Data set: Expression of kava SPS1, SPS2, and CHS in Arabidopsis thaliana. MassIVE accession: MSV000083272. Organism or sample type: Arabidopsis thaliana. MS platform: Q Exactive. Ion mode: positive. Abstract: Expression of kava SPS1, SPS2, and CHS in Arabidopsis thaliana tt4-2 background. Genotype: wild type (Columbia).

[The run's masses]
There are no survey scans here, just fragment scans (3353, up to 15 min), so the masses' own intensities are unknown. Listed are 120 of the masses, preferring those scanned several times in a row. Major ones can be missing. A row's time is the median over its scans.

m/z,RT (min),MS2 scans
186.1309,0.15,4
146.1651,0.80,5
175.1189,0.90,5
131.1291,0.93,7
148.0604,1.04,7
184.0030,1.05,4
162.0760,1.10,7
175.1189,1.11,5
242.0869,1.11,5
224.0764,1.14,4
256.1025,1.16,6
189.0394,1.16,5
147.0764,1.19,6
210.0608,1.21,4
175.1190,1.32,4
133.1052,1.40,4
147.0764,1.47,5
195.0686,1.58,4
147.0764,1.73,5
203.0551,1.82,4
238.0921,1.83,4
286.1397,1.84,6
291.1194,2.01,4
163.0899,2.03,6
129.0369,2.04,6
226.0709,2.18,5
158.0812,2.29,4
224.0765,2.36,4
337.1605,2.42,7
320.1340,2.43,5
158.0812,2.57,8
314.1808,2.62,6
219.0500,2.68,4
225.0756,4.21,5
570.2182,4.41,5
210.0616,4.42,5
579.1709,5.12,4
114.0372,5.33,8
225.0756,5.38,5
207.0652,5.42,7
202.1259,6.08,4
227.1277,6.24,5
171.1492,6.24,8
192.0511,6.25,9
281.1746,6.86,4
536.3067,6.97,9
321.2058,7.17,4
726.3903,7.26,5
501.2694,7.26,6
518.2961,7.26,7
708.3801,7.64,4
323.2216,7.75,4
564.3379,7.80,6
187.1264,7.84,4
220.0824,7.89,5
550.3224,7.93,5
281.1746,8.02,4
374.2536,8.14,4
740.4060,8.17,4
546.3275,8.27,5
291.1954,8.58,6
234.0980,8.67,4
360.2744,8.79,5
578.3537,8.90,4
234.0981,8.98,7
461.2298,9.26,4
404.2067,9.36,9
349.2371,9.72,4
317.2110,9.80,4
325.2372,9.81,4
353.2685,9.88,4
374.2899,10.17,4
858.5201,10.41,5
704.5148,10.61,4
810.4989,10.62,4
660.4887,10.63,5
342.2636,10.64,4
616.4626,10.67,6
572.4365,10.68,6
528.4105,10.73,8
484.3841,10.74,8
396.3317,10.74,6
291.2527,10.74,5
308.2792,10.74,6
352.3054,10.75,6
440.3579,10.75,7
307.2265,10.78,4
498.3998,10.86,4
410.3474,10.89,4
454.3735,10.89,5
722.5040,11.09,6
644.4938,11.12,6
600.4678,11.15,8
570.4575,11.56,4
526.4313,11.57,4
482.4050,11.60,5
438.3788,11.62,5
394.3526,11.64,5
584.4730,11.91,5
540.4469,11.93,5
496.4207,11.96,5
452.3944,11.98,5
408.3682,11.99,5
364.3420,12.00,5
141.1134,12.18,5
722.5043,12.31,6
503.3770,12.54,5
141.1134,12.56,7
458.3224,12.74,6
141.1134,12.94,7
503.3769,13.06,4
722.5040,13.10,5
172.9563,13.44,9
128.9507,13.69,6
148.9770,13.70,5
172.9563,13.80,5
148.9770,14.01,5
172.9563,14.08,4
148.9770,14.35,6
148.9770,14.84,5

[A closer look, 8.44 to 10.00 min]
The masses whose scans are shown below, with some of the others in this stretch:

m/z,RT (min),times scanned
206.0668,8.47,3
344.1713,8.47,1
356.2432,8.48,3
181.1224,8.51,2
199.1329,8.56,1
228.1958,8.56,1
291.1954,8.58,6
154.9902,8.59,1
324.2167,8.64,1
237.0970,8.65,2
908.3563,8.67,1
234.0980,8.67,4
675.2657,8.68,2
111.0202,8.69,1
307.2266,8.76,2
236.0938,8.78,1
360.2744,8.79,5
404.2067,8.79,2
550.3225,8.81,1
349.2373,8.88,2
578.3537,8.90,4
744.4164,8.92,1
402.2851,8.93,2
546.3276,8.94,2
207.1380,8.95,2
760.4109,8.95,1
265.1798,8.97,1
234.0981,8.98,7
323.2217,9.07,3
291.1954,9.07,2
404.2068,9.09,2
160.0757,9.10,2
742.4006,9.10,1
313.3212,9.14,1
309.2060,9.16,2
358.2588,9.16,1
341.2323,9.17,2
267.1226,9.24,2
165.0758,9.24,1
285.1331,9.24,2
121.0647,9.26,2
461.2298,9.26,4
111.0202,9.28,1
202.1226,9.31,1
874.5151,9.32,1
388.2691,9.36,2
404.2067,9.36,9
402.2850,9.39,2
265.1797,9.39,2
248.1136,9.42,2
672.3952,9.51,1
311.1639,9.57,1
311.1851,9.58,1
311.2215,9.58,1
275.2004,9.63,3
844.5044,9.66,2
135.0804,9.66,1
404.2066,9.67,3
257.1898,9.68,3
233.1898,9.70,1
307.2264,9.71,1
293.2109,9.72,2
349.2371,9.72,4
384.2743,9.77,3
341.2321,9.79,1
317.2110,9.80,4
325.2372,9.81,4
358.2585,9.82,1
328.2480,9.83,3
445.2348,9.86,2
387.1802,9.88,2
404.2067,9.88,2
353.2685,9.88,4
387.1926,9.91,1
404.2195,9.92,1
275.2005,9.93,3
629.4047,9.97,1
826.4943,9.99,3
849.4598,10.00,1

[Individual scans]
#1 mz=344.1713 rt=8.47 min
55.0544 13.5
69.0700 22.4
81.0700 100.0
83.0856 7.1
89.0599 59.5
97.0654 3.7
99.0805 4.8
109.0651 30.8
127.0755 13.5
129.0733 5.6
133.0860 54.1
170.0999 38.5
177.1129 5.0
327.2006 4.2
Low-mass fragments fit 133.0860 C6H13O3+, 127.0755 C7H11O2+, 109.0651 C7H9O+, 89.0599 C4H9O2+, 83.0856 C6H11+, 81.0700 C6H9+, 69.0700 C5H9+, 55.0544 C4H7+. Often a marker: 133.0860 (polyethylene glycol unit), 89.0599 (polyethylene glycol unit); isomers are possible. Tentative formulas, best first: C16H26NO7+, score 0.10. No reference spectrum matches.

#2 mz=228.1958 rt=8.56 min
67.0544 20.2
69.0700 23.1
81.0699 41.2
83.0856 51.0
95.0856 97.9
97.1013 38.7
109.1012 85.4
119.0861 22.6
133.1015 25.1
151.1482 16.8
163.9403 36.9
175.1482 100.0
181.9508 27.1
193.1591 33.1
Composition C13H26NO2+; not identified further. Class: Fatty Acyls.
Annotated peaks:
  67.0544: C5H7+ loss of C8H19NO2
  69.0700: C5H9+ loss of C8H17NO2
  81.0699: C6H9+ loss of C7H17NO2
  83.0856: C6H11+ loss of C7H15NO2
  95.0856: C7H11+ loss of C6H15NO2
  97.1013: C7H13+ loss of C6H13NO2
  109.1012: C8H13+ loss of C5H13NO2
  119.0861: C9H11+
  133.1015: C10H13+
  151.1482: C11H19+ loss of C2H7NO2
  175.1482: C13H19+ loss of 2 H2O + NH3
  193.1591: C13H21O+ loss of H2O + NH3

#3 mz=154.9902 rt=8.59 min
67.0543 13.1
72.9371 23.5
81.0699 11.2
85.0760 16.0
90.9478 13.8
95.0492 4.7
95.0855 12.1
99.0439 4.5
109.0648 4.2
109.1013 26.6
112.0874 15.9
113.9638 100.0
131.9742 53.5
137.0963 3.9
Likely iron adduct ion: FeC4H7N2O+.

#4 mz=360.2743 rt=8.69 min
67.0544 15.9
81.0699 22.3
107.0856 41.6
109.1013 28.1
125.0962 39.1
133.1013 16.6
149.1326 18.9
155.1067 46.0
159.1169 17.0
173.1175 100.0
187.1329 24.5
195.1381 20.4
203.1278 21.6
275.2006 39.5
Composition C19H38NO5+; not identified further. Class: Fatty Acyls.
Annotated peaks:
  67.0544: C5H7+
  81.0699: C6H9+
  107.0856: C8H11+
  109.1013: C8H13+
  125.0962: C8H13O+
  133.1013: C10H13+
  149.1326: C11H17+
  155.1067: C9H15O2+
  159.1169: C12H15+
  173.1175: C9H17O3+ loss of C10H21NO2
  187.1329: C10H19O3+ loss of C9H19NO2
  195.1381: C12H19O2+
  203.1278: C10H19O4+ loss of C9H19NO
  275.2006: C18H27O2+

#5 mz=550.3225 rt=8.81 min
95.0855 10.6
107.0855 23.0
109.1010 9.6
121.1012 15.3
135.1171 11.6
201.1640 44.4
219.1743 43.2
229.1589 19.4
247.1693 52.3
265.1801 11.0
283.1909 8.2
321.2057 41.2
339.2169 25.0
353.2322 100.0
C26H48NO11+; most likely C26H44O11 as [M+NH4]+. No structure assigned.
Annotated peaks:
  95.0855: C7H11+
  107.0855: C8H11+
  109.1010: C8H13+
  121.1012: C9H13+
  135.1171: C10H15+
  201.1640: C15H21+
  219.1743: C15H23O+
  229.1589: C16H21O+
  247.1693: C16H23O2+
  265.1801: C16H25O3+
  283.1909: C16H27O4+
  339.2169: C19H31O5+
  353.2322: C20H33O5+ loss of C6H15NO6

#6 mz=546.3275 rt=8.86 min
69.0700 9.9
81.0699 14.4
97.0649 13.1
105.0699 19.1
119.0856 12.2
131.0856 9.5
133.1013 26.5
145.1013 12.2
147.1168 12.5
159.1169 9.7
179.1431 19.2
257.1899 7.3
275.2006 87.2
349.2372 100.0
C27H48NO10+; most likely C27H44O10 as [M+NH4]+. No structure assigned.
Annotated peaks:
  69.0700: C5H9+
  81.0699: C6H9+
  97.0649: C6H9O+
  105.0699: C8H9+
  119.0856: C9H11+
  131.0856: C10H11+
  133.1013: C10H13+
  145.1013: C11H13+
  147.1168: C11H15+
  159.1169: C12H15+
  179.1431: C12H19O+
  257.1899: C18H25O+
  275.2006: C18H27O2+
  349.2372: C21H33O4+ loss of C6H15NO6

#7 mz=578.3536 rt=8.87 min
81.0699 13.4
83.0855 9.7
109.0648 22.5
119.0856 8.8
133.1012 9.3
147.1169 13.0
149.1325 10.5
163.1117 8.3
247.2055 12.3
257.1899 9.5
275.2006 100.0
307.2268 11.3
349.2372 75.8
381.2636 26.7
C28H52NO11+; most likely C28H48O11 as [M+NH4]+. No structure assigned.
Annotated peaks:
  81.0699: C6H9+
  83.0855: C6H11+
  109.0648: C7H9O+
  119.0856: C9H11+
  133.1012: C10H13+
  147.1169: C11H15+
  149.1325: C11H17+
  163.1117: C11H15O+
  247.2055: C17H27O+
  257.1899: C18H25O+
  275.2006: C18H27O2+
  307.2268: C19H31O3+
  381.2636: C22H37O5+ loss of C6H15NO6

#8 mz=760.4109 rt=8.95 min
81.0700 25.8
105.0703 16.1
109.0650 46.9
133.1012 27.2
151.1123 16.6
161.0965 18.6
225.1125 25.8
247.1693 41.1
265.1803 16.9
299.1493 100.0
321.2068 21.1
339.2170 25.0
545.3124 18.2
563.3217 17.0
Ion formula probably C37H62NO15+. Another ion of the same compound would help confirm this.
Annotated peaks:
  81.0700: C6H9+
  105.0703: C8H9+
  109.0650: C7H9O+
  133.1012: C10H13+
  151.1123: C10H15O+
  161.0965: C11H13O+
  225.1125: C12H17O4+
  247.1693: C16H23O2+
  265.1803: C16H25O3+
  299.1493: C15H23O6+
  321.2068: C19H29O4+
  339.2170: C19H31O5+
  563.3217: C31H47O9+ loss of C6H15NO6

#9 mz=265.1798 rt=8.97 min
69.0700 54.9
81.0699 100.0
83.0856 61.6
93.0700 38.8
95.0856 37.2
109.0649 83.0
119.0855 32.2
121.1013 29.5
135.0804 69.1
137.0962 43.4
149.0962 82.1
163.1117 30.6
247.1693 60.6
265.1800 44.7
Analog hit: FA 18:3;O2 | [M+H-H2O]+ | delta -28.0313 | -C2H4. Ion formula C16H25O3+. The formula is firmer than the structure.
Annotated peaks:
  69.0700: C5H9+ loss of C11H16O3
  81.0699: C6H9+ loss of C10H16O3
  83.0856: C6H11+ loss of C10H14O3
  93.0700: C7H9+ loss of C9H16O3
  95.0856: C7H11+ loss of C9H14O3
  109.0649: C7H9O+ loss of C9H16O2
  119.0855: C9H11+ loss of C7H14O3
  121.1013: C9H13+ loss of C7H12O3
  135.0804: C9H11O+ loss of C7H14O2
  137.0962: C9H13O+ loss of C7H12O2
  149.0962: C10H13O+ loss of C6H12O2
  163.1117: C11H15O+ loss of C5H10O2
  247.1693: C16H23O2+ loss of H2O
  265.1800: C16H25O3+ precursor

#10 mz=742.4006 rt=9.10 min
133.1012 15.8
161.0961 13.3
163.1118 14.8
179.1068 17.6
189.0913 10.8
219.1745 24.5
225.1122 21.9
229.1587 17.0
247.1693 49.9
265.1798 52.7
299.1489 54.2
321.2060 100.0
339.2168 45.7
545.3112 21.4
C37H60NO14+; most likely C37H56O14 as [M+NH4]+. No structure assigned.
Annotated peaks:
  133.1012: C10H13+
  161.0961: C11H13O+
  163.1118: C11H15O+
  179.1068: C11H15O2+
  189.0913: C12H13O2+
  219.1745: C15H23O+
  225.1122: C12H17O4+
  229.1587: C16H21O+
  247.1693: C16H23O2+
  265.1798: C16H25O3+
  299.1489: C15H23O6+
  321.2060: C19H29O4+
  339.2168: C19H31O5+
  545.3112: C31H45O8+ loss of C6H15NO6

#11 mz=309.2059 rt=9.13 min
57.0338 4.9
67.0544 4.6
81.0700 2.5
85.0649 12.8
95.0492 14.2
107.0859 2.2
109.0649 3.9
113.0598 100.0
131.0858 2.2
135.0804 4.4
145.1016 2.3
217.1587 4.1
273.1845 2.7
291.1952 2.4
Composition C18H29O4+; not identified further.
Annotated peaks:
  57.0338: C3H5O+
  67.0544: C5H7+
  85.0649: C5H9O+
  95.0492: C6H7O+
  113.0598: C6H9O2+ loss of C12H20O2
  135.0804: C9H11O+ loss of C9H18O3
  217.1587: C15H21O+ loss of C3H8O3

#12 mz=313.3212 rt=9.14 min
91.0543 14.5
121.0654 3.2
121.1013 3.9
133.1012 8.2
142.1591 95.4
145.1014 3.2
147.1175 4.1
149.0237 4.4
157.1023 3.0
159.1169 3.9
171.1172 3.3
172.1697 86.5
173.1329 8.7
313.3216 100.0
C19H41N2O+; most likely C19H40N2O as [M+H]+. No structure assigned. Class: Carboxylic acids and derivatives.
Annotated peaks:
  91.0543: C7H7+
  121.1013: C9H13+
  133.1012: C10H13+
  142.1591: C9H20N+ loss of C10H21NO
  147.1175: C11H15+
  172.1697: C10H22NO+ loss of C9H19N
  313.3216: C19H41N2O+ precursor

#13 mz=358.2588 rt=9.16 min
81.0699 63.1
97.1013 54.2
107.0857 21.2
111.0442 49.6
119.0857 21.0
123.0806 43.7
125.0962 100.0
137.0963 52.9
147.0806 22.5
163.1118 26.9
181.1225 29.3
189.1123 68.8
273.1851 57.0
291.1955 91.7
Composition C19H36NO5+; not identified further.
Annotated peaks:
  81.0699: C6H9+
  97.1013: C7H13+
  107.0857: C8H11+
  111.0442: C6H7O2+
  119.0857: C9H11+
  123.0806: C8H11O+
  125.0962: C8H13O+
  137.0963: C9H13O+
  147.0806: C10H11O+
  163.1118: C11H15O+
  181.1225: C11H17O2+ loss of C8H19NO3
  189.1123: C9H17O4+ loss of C10H19NO
  273.1851: C18H25O2+
  291.1955: C18H27O3+

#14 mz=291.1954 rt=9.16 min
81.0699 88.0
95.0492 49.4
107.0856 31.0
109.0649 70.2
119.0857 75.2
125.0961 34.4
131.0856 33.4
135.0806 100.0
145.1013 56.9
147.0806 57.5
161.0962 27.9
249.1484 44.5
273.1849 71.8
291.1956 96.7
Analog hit: FA 18:2;O3 | [M+H-2H2O]+ | delta -2.0157 | -H2. Ion formula C18H27O3+. The formula is firmer than the structure.
Annotated peaks:
  81.0699: C6H9+
  95.0492: C6H7O+ loss of C12H20O2
  107.0856: C8H11+ loss of C10H16O3
  109.0649: C7H9O+ loss of C11H18O2
  119.0857: C9H11+ loss of C9H16O3
  125.0961: C8H13O+ loss of C10H14O2
  131.0856: C10H11+ loss of C8H16O3
  135.0806: C9H11O+ loss of C9H16O2
  145.1013: C11H13+ loss of C7H14O3
  147.0806: C10H11O+ loss of C8H16O2
  161.0962: C11H13O+ loss of C7H14O2
  273.1849: C18H25O2+ loss of H2O
  291.1956: C18H27O3+ precursor

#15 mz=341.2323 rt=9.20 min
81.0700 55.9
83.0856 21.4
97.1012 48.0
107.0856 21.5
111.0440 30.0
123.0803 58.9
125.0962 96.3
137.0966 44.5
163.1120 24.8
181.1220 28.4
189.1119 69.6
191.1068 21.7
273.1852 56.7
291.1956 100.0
A weak lead: FA 18:3;O3 methyl ester, C19H32O5, [M+H]+.
Annotated peaks:
  81.0700: C6H9+
  83.0856: C6H11+
  97.1012: C7H13+
  107.0856: C8H11+
  111.0440: C6H7O2+
  123.0803: C8H11O+
  125.0962: C8H13O+
  137.0966: C9H13O+
  163.1120: C11H15O+ loss of C8H18O4
  181.1220: C11H17O2+ loss of C8H16O3
  189.1119: C9H17O4+ loss of C10H16O
  273.1852: C18H25O2+
  291.1956: C18H27O3+

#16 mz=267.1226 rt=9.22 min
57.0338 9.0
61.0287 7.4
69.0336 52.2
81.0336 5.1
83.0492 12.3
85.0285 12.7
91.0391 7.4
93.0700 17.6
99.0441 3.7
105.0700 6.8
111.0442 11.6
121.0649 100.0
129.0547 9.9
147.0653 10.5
Composition C14H19O5+; not identified further.
Annotated peaks:
  57.0338: C3H5O+
  61.0287: C2H5O2+
  69.0336: C4H5O+ loss of C10H14O4
  81.0336: C5H5O+ loss of C9H14O4
  83.0492: C5H7O+ loss of C9H12O4
  85.0285: C4H5O2+ loss of C10H14O3
  91.0391: C3H7O3+ loss of C11H12O2
  93.0700: C7H9+ loss of C7H10O5
  105.0700: C8H9+ loss of C6H10O5
  111.0442: C6H7O2+ loss of C8H12O3
  121.0649: C8H9O+ loss of C6H10O4
  129.0547: C6H9O3+ loss of C8H10O2
  147.0653: C6H11O4+ loss of C8H8O

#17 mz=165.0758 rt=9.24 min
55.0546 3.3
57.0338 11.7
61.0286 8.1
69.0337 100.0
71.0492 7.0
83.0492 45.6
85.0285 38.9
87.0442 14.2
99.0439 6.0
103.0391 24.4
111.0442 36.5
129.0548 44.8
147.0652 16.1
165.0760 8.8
Composition C6H13O5+; not identified further. Class: Organooxygen compounds.
Annotated peaks:
  57.0338: C3H5O+ loss of C3H8O4
  61.0286: C2H5O2+ loss of C4H8O3
  69.0337: C4H5O+
  71.0492: C4H7O+ loss of C2H6O4
  83.0492: C5H7O+
  85.0285: C4H5O2+
  87.0442: C4H7O2+ loss of C2H6O3
  99.0439: C5H7O2+
  103.0391: C4H7O3+ loss of C2H6O2
  111.0442: C6H7O2+ loss of 3 H2O
  129.0548: C6H9O3+ loss of 2 H2O
  147.0652: C6H11O4+ loss of H2O
  165.0760: C6H13O5+ precursor

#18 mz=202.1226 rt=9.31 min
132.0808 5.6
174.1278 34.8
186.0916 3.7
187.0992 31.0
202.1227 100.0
Composition C13H16NO+; not identified further.
Annotated peaks:
  132.0808: C9H10N+ loss of C4H6O
  174.1278: C12H16N+ loss of CO
  186.0916: C12H12NO+ loss of CH4
  187.0992: C12H13NO+•
  202.1227: C13H16NO+ precursor

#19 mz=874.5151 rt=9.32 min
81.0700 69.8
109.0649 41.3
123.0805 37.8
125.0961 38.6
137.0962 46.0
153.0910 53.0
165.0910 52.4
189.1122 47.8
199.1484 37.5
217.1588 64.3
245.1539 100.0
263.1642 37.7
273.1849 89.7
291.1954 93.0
Ion formula probably C44H76NO16+.
Annotated peaks:
  81.0700: C6H9+
  109.0649: C7H9O+
  123.0805: C8H11O+
  125.0961: C8H13O+
  137.0962: C9H13O+
  153.0910: C9H13O2+
  165.0910: C10H13O2+
  189.1122: C9H17O4+
  199.1484: C15H19+
  217.1588: C15H21O+
  245.1539: C16H21O2+
  263.1642: C16H23O3+
  273.1849: C18H25O2+
  291.1954: C18H27O3+

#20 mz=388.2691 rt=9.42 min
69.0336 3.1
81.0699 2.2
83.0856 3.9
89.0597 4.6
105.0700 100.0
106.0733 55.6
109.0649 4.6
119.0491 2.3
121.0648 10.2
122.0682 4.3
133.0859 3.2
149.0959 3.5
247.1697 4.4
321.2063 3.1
Low-mass fragments fit 121.0648 C8H9O+, 105.0700 C8H9+. No formula scored well. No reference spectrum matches.

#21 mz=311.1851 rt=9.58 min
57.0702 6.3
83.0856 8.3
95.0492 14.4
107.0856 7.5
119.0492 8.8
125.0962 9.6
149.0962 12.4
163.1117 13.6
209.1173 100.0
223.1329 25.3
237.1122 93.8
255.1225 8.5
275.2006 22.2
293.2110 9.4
Ion formula probably C17H27O5+.
Annotated peaks:
  57.0702: C4H9+
  83.0856: C6H11+
  95.0492: C6H7O+
  107.0856: C8H11+
  119.0492: C8H7O+ loss of C9H20O4
  125.0962: C8H13O+ loss of C9H14O4
  149.0962: C10H13O+ loss of C7H14O4
  163.1117: C11H15O+ loss of C6H12O4
  209.1173: C12H17O3+ loss of C5H10O2
  223.1329: C13H19O3+ loss of C4H8O2
  237.1122: C13H17O4+ loss of C4H10O
  255.1225: C13H19O5+ loss of C4H8

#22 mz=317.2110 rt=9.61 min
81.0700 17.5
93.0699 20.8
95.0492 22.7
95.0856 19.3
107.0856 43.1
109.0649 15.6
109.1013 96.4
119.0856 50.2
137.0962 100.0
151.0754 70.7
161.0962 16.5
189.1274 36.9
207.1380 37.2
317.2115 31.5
Composition C20H29O3+; not identified further.
Annotated peaks:
  81.0700: C6H9+
  93.0699: C7H9+
  95.0492: C6H7O+
  95.0856: C7H11+
  107.0856: C8H11+
  109.0649: C7H9O+
  109.1013: C8H13+
  119.0856: C9H11+ loss of C11H18O3
  137.0962: C9H13O+ loss of C11H16O2
  151.0754: C9H11O2+ loss of C11H18O
  161.0962: C11H13O+ loss of C9H16O2
  189.1274: C13H17O+ loss of C7H12O2
  207.1380: C13H19O2+ loss of C7H10O
  317.2115: C20H29O3+ precursor

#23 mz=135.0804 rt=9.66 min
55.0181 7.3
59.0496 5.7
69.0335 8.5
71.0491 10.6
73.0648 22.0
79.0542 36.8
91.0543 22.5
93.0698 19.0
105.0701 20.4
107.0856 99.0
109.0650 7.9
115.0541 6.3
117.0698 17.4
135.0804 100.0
Composition C9H11O+; not identified further.
Annotated peaks:
  55.0181: C3H3O+ loss of C6H8
  59.0496: C3H7O+ loss of C6H4
  69.0335: C4H5O+ loss of C5H6
  71.0491: C4H7O+ loss of C5H4
  79.0542: C6H7+ loss of C3H4O
  91.0543: C7H7+ loss of C2H4O
  93.0698: C7H9+ loss of C2H2O
  105.0701: C8H9+ loss of CH2O
  107.0856: C8H11+ loss of CO
  109.0650: C7H9O+ loss of C2H2
  117.0698: C9H9+ loss of H2O
  135.0804: C9H11O+ precursor

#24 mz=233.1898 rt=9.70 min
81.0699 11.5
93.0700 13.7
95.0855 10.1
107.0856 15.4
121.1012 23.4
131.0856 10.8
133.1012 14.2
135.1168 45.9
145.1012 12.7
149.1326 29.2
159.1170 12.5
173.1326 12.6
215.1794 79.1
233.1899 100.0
Composition C16H25O+; not identified further.
Annotated peaks:
  81.0699: C6H9+ loss of C10H16O
  93.0700: C7H9+ loss of C9H16O
  95.0855: C7H11+ loss of C9H14O
  107.0856: C8H11+ loss of C8H14O
  121.1012: C9H13+ loss of C7H12O
  131.0856: C10H11+ loss of C6H14O
  133.1012: C10H13+ loss of C6H12O
  135.1168: C10H15+ loss of C6H10O
  145.1012: C11H13+ loss of C5H12O
  149.1326: C11H17+ loss of C5H8O
  159.1170: C12H15+ loss of C4H10O
  173.1326: C13H17+ loss of C3H8O
  215.1794: C16H23+ loss of H2O
  233.1899: C16H25O+ precursor

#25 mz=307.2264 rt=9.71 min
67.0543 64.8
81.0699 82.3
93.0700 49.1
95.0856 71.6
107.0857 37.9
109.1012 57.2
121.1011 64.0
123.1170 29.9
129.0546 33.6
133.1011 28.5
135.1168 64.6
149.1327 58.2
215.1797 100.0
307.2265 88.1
Composition C19H31O3+; not identified further.
Annotated peaks:
  67.0543: C5H7+
  81.0699: C6H9+
  93.0700: C7H9+
  95.0856: C7H11+
  107.0857: C8H11+
  109.1012: C8H13+ loss of C11H18O3
  121.1011: C9H13+ loss of C10H18O3
  123.1170: C9H15+ loss of C10H16O3
  129.0546: C6H9O3+ loss of C13H22
  133.1011: C10H13+ loss of C9H18O3
  135.1168: C10H15+ loss of C9H16O3
  149.1327: C11H17+ loss of C8H14O3
  215.1797: C16H23+ loss of C3H8O3
  307.2265: C19H31O3+ precursor

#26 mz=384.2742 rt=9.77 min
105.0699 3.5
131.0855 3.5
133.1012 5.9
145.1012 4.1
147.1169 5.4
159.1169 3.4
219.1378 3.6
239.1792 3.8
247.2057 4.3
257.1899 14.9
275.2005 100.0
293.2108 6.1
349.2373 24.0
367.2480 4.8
Composition C21H38NO5+; not identified further. Class: Fatty Acyls.
Annotated peaks:
  133.1012: C10H13+
  145.1012: C11H13+
  147.1169: C11H15+
  247.2057: C17H27O+ loss of C4H11NO4
  257.1899: C18H25O+
  275.2005: C18H27O2+
  293.2108: C18H29O3+ loss of C3H9NO2
  349.2373: C21H33O4+ loss of H2O + NH3
  367.2480: C21H35O5+ loss of NH3

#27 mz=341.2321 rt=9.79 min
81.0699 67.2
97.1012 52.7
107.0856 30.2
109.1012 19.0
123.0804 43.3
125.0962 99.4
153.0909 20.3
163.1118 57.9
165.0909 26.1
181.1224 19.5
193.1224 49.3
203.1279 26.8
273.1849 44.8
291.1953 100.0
Composition C19H33O5+; not identified further.
Annotated peaks:
  81.0699: C6H9+
  97.1012: C7H13+
  107.0856: C8H11+
  109.1012: C8H13+
  123.0804: C8H11O+
  125.0962: C8H13O+
  153.0909: C9H13O2+ loss of C10H20O3
  163.1118: C11H15O+ loss of C8H18O4
  165.0909: C10H13O2+ loss of C9H20O3
  181.1224: C11H17O2+ loss of C8H16O3
  193.1224: C12H17O2+ loss of C7H16O3
  203.1279: C10H19O4+ loss of C9H14O
  273.1849: C18H25O2+
  291.1953: C18H27O3+

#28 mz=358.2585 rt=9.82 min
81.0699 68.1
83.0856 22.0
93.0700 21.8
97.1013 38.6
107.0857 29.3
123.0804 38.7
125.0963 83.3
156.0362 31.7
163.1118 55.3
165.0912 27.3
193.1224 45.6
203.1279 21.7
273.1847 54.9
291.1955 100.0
C19H36NO5+; most likely C19H32O5 as [M+NH4]+. No structure assigned.
Annotated peaks:
  81.0699: C6H9+
  83.0856: C6H11+
  93.0700: C7H9+
  97.1013: C7H13+
  107.0857: C8H11+
  123.0804: C8H11O+
  125.0963: C8H13O+
  163.1118: C11H15O+
  165.0912: C10H13O2+
  193.1224: C12H17O2+
  203.1279: C10H19O4+ loss of C9H17NO
  273.1847: C18H25O2+
  291.1955: C18H27O3+

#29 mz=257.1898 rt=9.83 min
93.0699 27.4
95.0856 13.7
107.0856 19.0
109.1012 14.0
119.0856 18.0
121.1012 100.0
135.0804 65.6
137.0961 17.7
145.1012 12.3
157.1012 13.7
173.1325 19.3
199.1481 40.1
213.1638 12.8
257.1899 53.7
Composition C18H25O+; not identified further. Class: Prenol lipids.
Annotated peaks:
  93.0699: C7H9+ loss of C11H16O
  95.0856: C7H11+ loss of C11H14O
  107.0856: C8H11+ loss of C10H14O
  109.1012: C8H13+ loss of C10H12O
  119.0856: C9H11+ loss of C9H14O
  121.1012: C9H13+ loss of C9H12O
  135.0804: C9H11O+ loss of C9H14
  137.0961: C9H13O+ loss of C9H12
  145.1012: C11H13+ loss of C7H12O
  157.1012: C12H13+ loss of C6H12O
  173.1325: C13H17+ loss of C5H8O
  199.1481: C15H19+ loss of C3H6O
  213.1638: C16H21+ loss of C2H4O
  257.1899: C18H25O+ precursor

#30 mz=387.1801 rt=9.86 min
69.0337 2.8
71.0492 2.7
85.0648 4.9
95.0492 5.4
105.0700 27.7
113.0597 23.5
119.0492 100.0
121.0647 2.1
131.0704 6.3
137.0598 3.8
Composition C22H27O6+; not identified further. Class: Benzene and substituted derivatives.
Annotated peaks:
  85.0648: C5H9O+
  95.0492: C6H7O+
  105.0700: C8H9+
  113.0597: C6H9O2+
  119.0492: C8H7O+
  131.0704: C6H11O3+

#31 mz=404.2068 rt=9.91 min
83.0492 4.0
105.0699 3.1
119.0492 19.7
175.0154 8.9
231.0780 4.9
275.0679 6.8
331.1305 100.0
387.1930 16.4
Composition C22H30NO6+; not identified further. This scan alone may not settle the call. Some main peaks are unassigned, so the spectrum may be mixed.

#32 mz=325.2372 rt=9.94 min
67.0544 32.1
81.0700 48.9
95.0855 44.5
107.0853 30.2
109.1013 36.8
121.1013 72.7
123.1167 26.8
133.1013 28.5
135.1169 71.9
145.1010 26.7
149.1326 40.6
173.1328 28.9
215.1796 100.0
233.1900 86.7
Probably MG 16:3, C19H32O4, as [M+H]+.
Annotated peaks:
  67.0544: C5H7+
  81.0700: C6H9+
  95.0855: C7H11+
  107.0853: C8H11+
  109.1013: C8H13+
  121.1013: C9H13+
  123.1167: C9H15+
  133.1013: C10H13+ loss of C9H20O4
  135.1169: C10H15+ loss of C9H18O4
  145.1010: C11H13+
  149.1326: C11H17+ loss of C8H16O4
  173.1328: C13H17+
  215.1796: C16H23+
  233.1900: C16H25O+ loss of C3H8O3

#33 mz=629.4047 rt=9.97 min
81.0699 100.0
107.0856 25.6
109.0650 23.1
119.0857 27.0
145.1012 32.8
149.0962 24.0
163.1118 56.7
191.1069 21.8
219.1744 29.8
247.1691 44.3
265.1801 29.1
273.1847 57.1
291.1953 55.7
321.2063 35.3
Composition C37H57O8+; not identified further.
Annotated peaks:
  81.0699: C6H9+
  107.0856: C8H11+
  109.0650: C7H9O+
  119.0857: C9H11+
  145.1012: C11H13+
  149.0962: C10H13O+
  163.1118: C11H15O+
  191.1069: C12H15O2+
  219.1744: C15H23O+
  247.1691: C16H23O2+
  265.1801: C16H25O3+
  273.1847: C18H25O2+
  291.1953: C18H27O3+
  321.2063: C19H29O4+

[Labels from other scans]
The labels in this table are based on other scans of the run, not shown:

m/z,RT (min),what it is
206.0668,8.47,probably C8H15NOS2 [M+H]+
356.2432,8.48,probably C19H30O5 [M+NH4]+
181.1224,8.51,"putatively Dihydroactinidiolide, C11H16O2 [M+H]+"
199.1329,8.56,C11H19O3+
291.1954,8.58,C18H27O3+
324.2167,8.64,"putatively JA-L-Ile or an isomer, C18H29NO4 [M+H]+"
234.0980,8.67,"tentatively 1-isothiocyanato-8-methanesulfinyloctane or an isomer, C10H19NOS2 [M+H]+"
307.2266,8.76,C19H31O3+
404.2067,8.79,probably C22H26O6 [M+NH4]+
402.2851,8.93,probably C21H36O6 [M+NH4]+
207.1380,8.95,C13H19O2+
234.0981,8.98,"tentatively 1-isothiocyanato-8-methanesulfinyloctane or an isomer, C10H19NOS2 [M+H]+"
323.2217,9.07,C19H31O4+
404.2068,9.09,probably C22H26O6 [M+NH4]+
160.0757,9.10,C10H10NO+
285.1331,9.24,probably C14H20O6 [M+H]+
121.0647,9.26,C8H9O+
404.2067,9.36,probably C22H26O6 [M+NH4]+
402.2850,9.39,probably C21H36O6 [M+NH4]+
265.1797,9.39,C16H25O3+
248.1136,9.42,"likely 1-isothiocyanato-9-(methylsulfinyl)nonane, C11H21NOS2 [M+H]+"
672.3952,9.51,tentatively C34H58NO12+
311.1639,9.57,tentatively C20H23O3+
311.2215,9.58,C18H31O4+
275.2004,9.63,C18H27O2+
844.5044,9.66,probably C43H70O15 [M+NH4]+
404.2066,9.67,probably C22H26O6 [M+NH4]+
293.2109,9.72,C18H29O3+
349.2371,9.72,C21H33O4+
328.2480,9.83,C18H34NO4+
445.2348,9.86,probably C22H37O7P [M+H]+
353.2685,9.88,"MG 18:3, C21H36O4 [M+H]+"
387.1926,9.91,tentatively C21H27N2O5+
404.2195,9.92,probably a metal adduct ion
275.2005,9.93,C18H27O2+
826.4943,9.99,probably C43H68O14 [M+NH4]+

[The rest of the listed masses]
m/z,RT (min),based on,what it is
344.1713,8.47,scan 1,unassigned
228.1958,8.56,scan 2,C13H26NO2+
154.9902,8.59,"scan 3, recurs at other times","probably an iron adduct ion (perhaps background, or a peak's tail)"
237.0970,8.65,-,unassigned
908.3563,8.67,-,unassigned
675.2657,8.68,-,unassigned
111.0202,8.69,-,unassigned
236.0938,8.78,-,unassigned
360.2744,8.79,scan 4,C19H38NO5+
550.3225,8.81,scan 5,probably C26H44O11 [M+NH4]+
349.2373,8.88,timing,probably [M+H-2H2O]+ of the molecule that gives 402.2851 (C21H36O6)
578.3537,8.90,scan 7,probably C28H48O11 [M+NH4]+
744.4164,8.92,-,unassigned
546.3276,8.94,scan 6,probably C27H44O10 [M+NH4]+
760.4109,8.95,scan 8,tentatively C37H62NO15+
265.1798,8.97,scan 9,C16H25O3+
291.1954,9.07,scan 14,C18H27O3+
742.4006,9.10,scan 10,probably C37H56O14 [M+NH4]+
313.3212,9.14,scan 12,probably C19H40N2O [M+H]+
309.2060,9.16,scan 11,C18H29O4+
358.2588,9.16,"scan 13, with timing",probably [M+NH4]+ of the molecule that gives 341.2323 (tentatively FA 18:3;O3 methyl ester)
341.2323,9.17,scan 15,"tentatively FA 18:3;O3 methyl ester, C19H32O5 [M+H]+"
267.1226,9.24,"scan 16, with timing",probably [M+H-H2O]+ of the molecule that gives 285.1331 (C14H20O6)
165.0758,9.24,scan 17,C6H13O5+
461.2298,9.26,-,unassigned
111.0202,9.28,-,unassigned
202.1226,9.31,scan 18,C13H16NO+
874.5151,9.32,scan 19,tentatively C44H76NO16+
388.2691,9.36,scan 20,unassigned
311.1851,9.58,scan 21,tentatively C17H27O5+
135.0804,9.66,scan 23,C9H11O+
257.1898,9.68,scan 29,C18H25O+
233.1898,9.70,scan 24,C16H25O+
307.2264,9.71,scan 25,C19H31O3+
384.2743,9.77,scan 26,C21H38NO5+
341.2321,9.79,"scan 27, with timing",probably [M+H]+ of the molecule that gives 358.2585 (C19H32O5)
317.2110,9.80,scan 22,C20H29O3+
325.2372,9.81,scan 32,"likely MG 16:3, C19H32O4 [M+H]+"
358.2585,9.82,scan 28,probably C19H32O5 [M+NH4]+
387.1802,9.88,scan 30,C22H27O6+
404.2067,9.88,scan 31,probably C22H30NO6+ (the spectrum may be mixed)
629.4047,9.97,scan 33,C37H57O8+
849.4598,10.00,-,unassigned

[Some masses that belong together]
- At 8.93 min, 2 masses probably come from one molecule, C21H36O6: 402.2851 [M+NH4]+ and 349.2373 [M+H-2H2O]+.
- At 9.17 min, 2 masses probably come from one molecule, tentatively FA 18:3;O3 methyl ester (C19H32O5): 341.2323 [M+H]+ and 358.2588 [M+NH4]+.
- At 9.24 min, 2 masses probably come from one molecule, C14H20O6: 285.1331 [M+H]+ and 267.1226 [M+H-H2O]+.
- At 9.82 min, 2 masses probably come from one molecule, C19H32O5: 358.2585 [M+NH4]+ and 341.2321 [M+H]+.